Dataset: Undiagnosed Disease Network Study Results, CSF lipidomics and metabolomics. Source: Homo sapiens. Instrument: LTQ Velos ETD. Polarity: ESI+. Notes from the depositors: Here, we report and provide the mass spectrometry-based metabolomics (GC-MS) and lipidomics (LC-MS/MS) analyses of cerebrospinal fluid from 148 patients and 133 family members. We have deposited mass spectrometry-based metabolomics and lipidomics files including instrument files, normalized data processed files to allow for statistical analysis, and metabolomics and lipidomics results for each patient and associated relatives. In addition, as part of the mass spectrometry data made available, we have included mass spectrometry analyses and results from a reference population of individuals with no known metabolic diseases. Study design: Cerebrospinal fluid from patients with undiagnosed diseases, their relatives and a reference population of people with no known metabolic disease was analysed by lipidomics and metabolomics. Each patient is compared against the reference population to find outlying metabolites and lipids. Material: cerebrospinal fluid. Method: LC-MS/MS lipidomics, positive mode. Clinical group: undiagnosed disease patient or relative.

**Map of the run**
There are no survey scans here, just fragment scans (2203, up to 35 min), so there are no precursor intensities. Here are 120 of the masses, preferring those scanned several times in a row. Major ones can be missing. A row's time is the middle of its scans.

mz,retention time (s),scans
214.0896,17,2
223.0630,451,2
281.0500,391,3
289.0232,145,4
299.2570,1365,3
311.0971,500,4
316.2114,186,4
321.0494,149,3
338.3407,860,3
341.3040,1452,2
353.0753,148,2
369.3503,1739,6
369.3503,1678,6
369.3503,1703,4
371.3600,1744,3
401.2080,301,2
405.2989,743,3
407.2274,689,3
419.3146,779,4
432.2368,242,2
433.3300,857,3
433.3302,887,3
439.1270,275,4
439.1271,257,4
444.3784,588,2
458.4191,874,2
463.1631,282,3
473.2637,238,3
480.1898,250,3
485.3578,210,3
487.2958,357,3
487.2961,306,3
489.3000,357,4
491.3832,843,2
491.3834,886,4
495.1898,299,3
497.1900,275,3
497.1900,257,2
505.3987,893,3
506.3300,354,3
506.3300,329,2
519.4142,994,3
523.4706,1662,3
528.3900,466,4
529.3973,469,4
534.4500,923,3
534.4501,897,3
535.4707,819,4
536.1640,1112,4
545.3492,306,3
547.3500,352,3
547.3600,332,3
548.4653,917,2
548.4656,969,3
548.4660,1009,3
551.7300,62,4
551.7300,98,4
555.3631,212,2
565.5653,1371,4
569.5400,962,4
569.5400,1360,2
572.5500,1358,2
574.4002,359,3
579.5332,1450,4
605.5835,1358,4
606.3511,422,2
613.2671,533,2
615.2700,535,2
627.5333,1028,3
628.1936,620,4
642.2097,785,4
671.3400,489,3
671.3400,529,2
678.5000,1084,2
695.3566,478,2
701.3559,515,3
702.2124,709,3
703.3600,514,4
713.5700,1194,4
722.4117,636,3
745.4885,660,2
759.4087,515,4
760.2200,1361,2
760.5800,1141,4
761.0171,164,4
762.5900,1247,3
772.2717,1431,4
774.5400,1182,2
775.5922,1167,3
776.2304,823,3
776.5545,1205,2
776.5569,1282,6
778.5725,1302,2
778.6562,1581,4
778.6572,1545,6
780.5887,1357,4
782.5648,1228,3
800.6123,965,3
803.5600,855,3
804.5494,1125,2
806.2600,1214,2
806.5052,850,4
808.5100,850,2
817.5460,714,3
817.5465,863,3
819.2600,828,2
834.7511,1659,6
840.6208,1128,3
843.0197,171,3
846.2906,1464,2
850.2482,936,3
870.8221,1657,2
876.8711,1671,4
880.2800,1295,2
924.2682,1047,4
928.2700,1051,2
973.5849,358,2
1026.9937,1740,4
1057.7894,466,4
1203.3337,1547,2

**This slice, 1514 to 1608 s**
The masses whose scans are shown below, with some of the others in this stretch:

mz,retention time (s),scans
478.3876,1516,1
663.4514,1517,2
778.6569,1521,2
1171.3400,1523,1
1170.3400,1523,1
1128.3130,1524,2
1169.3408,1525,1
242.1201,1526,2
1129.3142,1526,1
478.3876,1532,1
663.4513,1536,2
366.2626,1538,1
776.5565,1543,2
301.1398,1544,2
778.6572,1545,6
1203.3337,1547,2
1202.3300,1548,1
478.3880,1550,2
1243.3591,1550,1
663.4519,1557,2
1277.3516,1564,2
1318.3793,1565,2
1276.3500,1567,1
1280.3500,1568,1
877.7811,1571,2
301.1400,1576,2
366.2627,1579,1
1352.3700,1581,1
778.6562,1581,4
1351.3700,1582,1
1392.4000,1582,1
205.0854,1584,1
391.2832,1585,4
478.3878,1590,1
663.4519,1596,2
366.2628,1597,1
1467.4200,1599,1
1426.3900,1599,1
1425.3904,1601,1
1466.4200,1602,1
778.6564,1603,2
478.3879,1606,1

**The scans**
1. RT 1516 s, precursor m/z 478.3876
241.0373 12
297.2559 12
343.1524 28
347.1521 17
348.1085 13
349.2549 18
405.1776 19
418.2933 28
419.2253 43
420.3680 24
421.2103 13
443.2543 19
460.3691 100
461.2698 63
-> Ion formula probably C29H52NO4+. This scan alone may not settle the call. Some main peaks are unassigned, so the spectrum may be mixed.

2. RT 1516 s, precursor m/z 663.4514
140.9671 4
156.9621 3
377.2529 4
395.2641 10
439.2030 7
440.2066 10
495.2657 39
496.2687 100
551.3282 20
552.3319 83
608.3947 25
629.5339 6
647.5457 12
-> Tentatively Tris(2,4-di-tert-butylphenyl)phosphate, CC(C)(C)c1ccc(OP(=O)(Oc2ccc(C(C)(C)C)cc2C(C)(C)C)Oc2ccc(C(C)(C)C)cc2C(C)(C)C)c(C(C)(C)C)c1 (C42H63O4P, [M+H]+).

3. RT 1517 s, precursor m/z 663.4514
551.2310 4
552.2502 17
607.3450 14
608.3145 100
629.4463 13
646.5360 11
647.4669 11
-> Composition C42H64O4P+; not identified further. This scan alone may not settle the call. Some main peaks are unassigned, so the spectrum may be mixed.

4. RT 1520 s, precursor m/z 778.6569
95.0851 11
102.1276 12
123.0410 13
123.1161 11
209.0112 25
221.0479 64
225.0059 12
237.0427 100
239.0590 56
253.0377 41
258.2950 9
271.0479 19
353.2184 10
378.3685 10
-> Fragments with one fitting formula: 123.1161 C9H15+, 102.1276 C6H16N+, 95.0851 C7H11+. No confident formula. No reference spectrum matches.

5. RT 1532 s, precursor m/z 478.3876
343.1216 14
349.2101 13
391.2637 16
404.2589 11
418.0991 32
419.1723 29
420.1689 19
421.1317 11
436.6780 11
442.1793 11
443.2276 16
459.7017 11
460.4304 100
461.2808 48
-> Ion formula probably C29H52NO4+. Some main peaks are unassigned, so the spectrum may be mixed.

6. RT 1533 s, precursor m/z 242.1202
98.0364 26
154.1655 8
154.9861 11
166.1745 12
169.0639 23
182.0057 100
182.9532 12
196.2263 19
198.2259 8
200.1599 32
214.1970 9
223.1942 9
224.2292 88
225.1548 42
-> Ion formula probably C12H20NO2S+. This scan alone may not settle the call. Some main peaks are unassigned, so the spectrum may be mixed.

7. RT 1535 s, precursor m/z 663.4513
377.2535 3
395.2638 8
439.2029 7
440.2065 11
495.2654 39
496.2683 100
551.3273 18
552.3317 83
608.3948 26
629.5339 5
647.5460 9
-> Likely Tris(2,4-di-tert-butylphenyl)phosphate, CC(C)(C)c1ccc(OP(=O)(Oc2ccc(C(C)(C)C)cc2C(C)(C)C)Oc2ccc(C(C)(C)C)cc2C(C)(C)C)c(C(C)(C)C)c1 (C42H63O4P, [M+H]+).

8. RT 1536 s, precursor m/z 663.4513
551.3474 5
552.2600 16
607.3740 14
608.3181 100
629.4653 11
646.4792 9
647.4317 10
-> Composition C42H64O4P+; not identified further. This scan alone may not settle the call. Some main peaks are unassigned, so the spectrum may be mixed.

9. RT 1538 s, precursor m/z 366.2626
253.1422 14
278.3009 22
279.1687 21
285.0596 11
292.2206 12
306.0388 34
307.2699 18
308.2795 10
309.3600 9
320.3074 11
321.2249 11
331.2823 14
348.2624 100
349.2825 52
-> Ion formula probably C21H36NO4+. Some main peaks are unassigned, so the spectrum may be mixed.

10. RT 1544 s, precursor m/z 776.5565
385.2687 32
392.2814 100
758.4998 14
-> Composition C45H79NO7P+; not identified further. This scan alone may not settle the call.

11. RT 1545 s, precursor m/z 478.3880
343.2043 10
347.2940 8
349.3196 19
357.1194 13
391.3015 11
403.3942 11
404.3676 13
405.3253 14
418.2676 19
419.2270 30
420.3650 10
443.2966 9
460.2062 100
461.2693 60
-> Ion formula probably C29H52NO4+. Some main peaks are unassigned, so the spectrum may be mixed.

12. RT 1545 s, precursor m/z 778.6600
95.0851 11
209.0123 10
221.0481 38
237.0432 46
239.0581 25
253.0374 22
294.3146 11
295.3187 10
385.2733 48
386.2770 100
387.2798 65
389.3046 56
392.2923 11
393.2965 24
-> Fragments with one fitting formula: 95.0851 C7H11+. No confident formula. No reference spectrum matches.

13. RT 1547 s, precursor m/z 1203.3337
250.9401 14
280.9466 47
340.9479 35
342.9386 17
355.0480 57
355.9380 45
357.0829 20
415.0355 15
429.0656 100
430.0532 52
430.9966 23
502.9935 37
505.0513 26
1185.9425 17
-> Likely siloxane background ion. This scan alone may not settle the call.

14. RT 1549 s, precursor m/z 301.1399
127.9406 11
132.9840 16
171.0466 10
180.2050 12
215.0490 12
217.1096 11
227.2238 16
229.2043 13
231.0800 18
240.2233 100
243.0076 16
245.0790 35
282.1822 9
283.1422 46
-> Ion formula probably C16H22NaO4+.

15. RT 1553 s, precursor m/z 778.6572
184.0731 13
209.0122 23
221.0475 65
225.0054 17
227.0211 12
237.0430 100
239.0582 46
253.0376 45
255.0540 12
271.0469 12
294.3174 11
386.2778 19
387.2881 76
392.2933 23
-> No confident formula. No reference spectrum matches.

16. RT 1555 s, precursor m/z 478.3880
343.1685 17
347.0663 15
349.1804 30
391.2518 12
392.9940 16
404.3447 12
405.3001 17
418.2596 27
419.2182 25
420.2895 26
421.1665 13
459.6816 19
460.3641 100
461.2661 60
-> Ion formula probably C29H52NO4+. Some main peaks are unassigned, so the spectrum may be mixed.

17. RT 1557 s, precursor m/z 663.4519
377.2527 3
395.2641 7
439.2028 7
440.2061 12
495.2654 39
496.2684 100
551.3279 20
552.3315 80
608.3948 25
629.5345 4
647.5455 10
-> Likely Tris(2,4-di-tert-butylphenyl)phosphate, CC(C)(C)c1ccc(OP(=O)(Oc2ccc(C(C)(C)C)cc2C(C)(C)C)Oc2ccc(C(C)(C)C)cc2C(C)(C)C)c(C(C)(C)C)c1 (C42H63O4P, [M+H]+).

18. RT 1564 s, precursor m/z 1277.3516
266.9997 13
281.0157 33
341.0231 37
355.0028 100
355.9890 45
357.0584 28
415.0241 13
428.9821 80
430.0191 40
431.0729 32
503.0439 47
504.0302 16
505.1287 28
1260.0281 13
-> Likely siloxane background ion. This scan alone may not settle the call.

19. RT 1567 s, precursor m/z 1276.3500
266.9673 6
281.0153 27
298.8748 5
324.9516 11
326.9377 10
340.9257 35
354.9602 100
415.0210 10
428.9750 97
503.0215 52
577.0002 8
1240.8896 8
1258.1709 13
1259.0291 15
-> Likely siloxane background ion. This scan alone may not settle the call.

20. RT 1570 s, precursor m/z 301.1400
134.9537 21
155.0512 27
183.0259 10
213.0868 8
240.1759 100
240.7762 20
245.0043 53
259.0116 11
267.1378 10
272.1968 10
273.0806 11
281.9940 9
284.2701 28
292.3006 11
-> Composition C16H22NaO4+; not identified further. Another ion of the same compound would help confirm this.

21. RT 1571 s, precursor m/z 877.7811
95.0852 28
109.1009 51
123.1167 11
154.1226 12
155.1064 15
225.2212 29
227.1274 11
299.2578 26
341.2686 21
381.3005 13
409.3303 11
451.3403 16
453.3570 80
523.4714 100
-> Fragments with one fitting formula: 155.1064 C9H15O2+, 154.1226 C9H16NO+, 123.1167 C9H15+, 109.1009 C8H13+, 95.0852 C7H11+. No confident formula. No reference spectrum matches.

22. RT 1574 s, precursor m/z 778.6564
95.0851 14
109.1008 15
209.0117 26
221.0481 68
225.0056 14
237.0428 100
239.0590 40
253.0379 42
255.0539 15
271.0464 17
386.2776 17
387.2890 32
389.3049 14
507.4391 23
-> Fragments with one fitting formula: 109.1008 C8H13+, 95.0851 C7H11+. No confident formula. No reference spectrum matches.

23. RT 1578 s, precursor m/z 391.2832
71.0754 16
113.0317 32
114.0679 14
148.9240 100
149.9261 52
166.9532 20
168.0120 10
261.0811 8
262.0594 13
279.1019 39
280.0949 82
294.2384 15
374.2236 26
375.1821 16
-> Ion formula probably C24H39O4+. This scan alone may not settle the call. Some main peaks are unassigned, so the spectrum may be mixed.

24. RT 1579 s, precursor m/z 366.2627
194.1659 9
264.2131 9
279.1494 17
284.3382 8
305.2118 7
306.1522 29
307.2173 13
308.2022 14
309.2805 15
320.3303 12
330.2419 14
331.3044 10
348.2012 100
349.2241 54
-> Ion formula probably C21H36NO4+. Some main peaks are unassigned, so the spectrum may be mixed.

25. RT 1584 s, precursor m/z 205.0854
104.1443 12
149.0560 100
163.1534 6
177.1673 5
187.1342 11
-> Ion formula probably C12H13O3+. This scan alone may not settle the call. Some main peaks are unassigned, so the spectrum may be mixed.

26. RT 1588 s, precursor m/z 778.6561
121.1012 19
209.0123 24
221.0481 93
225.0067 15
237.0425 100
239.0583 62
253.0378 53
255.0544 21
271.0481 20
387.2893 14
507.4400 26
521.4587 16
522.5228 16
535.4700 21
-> Ion formula probably C47H88NO7+. This scan alone may not settle the call.

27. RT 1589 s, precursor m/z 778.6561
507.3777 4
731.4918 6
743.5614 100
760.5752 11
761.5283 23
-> Ion formula probably C47H88NO7+. This scan alone may not settle the call. Some main peaks are unassigned, so the spectrum may be mixed.

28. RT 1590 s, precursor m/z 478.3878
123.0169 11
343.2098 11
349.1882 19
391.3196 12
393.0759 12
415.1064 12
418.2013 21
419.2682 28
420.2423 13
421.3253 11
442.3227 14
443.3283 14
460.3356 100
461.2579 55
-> Ion formula probably C29H52NO4+. Some main peaks are unassigned, so the spectrum may be mixed.

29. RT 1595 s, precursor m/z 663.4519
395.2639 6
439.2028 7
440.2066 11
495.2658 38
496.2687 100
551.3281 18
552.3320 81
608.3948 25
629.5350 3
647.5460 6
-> Likely Tris(2,4-di-tert-butylphenyl)phosphate, CC(C)(C)c1ccc(OP(=O)(Oc2ccc(C(C)(C)C)cc2C(C)(C)C)Oc2ccc(C(C)(C)C)cc2C(C)(C)C)c(C(C)(C)C)c1 (C42H63O4P, [M+H]+).

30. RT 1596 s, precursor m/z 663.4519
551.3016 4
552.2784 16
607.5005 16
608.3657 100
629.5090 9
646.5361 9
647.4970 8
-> Composition C42H64O4P+; not identified further. This scan alone may not settle the call. Some main peaks are unassigned, so the spectrum may be mixed.

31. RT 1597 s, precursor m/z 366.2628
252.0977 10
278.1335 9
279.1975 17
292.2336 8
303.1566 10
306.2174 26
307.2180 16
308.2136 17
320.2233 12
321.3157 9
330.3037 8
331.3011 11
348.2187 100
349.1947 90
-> Ion formula probably C21H36NO4+. Some main peaks are unassigned, so the spectrum may be mixed.

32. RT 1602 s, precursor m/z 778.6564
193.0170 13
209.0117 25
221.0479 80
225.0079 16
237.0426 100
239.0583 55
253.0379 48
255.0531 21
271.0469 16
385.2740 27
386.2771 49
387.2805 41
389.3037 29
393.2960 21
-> Ion formula probably C47H88NO7+. This scan alone may not settle the call.

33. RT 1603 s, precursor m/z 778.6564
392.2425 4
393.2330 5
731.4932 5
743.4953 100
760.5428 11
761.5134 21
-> Ion formula probably C47H88NO7+. This scan alone may not settle the call. Some main peaks are unassigned, so the spectrum may be mixed.

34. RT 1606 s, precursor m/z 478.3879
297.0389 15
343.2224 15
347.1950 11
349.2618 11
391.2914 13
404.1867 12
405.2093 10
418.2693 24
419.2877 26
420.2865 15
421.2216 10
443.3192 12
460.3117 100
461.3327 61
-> Ion formula probably C29H52NO4+. Some main peaks are unassigned, so the spectrum may be mixed.

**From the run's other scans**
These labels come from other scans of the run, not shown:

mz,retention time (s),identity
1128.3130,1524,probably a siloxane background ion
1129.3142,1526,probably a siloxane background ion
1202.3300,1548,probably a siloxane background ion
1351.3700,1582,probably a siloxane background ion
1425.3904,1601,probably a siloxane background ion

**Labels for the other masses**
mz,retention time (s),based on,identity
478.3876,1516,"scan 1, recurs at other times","tentatively C29H52NO4+ (the spectrum may be mixed) (perhaps background, or a peak's tail)"
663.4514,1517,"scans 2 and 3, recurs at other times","tentatively Tris(2,4-di-tert-butylphenyl)phosphate, C42H63O4P [M+H]+, usually a lab contaminant (perhaps background, or a peak's tail)"
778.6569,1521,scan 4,not assigned
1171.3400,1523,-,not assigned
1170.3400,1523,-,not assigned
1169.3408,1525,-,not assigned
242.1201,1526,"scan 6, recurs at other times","tentatively C12H20NO2S+ (the spectrum may be mixed) (perhaps background, or a peak's tail)"
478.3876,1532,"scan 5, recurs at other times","tentatively C29H52NO4+ (the spectrum may be mixed) (perhaps background, or a peak's tail)"
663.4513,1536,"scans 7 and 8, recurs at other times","likely Tris(2,4-di-tert-butylphenyl)phosphate, C42H63O4P [M+H]+, usually a lab contaminant (perhaps background, or a peak's tail)"
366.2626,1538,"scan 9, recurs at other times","tentatively C21H36NO4+ (the spectrum may be mixed) (perhaps background, or a peak's tail)"
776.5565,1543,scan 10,probably C45H79NO7P+
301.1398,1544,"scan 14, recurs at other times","tentatively C16H22NaO4+ (perhaps background, or a peak's tail)"
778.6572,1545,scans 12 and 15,not assigned
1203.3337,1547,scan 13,probably a siloxane background ion
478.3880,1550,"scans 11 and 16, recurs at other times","tentatively C29H52NO4+ (the spectrum may be mixed) (perhaps background, or a peak's tail)"
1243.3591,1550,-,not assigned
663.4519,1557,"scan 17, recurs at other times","likely Tris(2,4-di-tert-butylphenyl)phosphate, C42H63O4P [M+H]+, usually a lab contaminant (perhaps background, or a peak's tail)"
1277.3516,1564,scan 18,probably a siloxane background ion
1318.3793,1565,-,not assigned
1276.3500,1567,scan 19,probably a siloxane background ion
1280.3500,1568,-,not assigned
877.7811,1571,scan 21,not assigned
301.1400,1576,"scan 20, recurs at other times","probably C16H22NaO4+ (perhaps background, or a peak's tail)"
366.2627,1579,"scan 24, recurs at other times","tentatively C21H36NO4+ (the spectrum may be mixed) (perhaps background, or a peak's tail)"
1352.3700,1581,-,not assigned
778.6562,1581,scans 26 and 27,tentatively C47H88NO7+
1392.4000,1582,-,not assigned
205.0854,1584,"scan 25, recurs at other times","tentatively C12H13O3+ (the spectrum may be mixed) (perhaps background, or a peak's tail)"
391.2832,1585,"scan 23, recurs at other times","tentatively C24H39O4+ (the spectrum may be mixed) (perhaps background, or a peak's tail)"
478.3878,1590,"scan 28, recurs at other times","tentatively C29H52NO4+ (the spectrum may be mixed) (perhaps background, or a peak's tail)"
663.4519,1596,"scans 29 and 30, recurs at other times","likely Tris(2,4-di-tert-butylphenyl)phosphate, C42H63O4P [M+H]+, usually a lab contaminant (perhaps background, or a peak's tail)"
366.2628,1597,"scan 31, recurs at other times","tentatively C21H36NO4+ (the spectrum may be mixed) (perhaps background, or a peak's tail)"
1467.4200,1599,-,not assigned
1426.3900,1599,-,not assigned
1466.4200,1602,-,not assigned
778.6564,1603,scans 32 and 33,tentatively C47H88NO7+
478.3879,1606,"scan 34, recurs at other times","tentatively C29H52NO4+ (the spectrum may be mixed) (perhaps background, or a peak's tail)"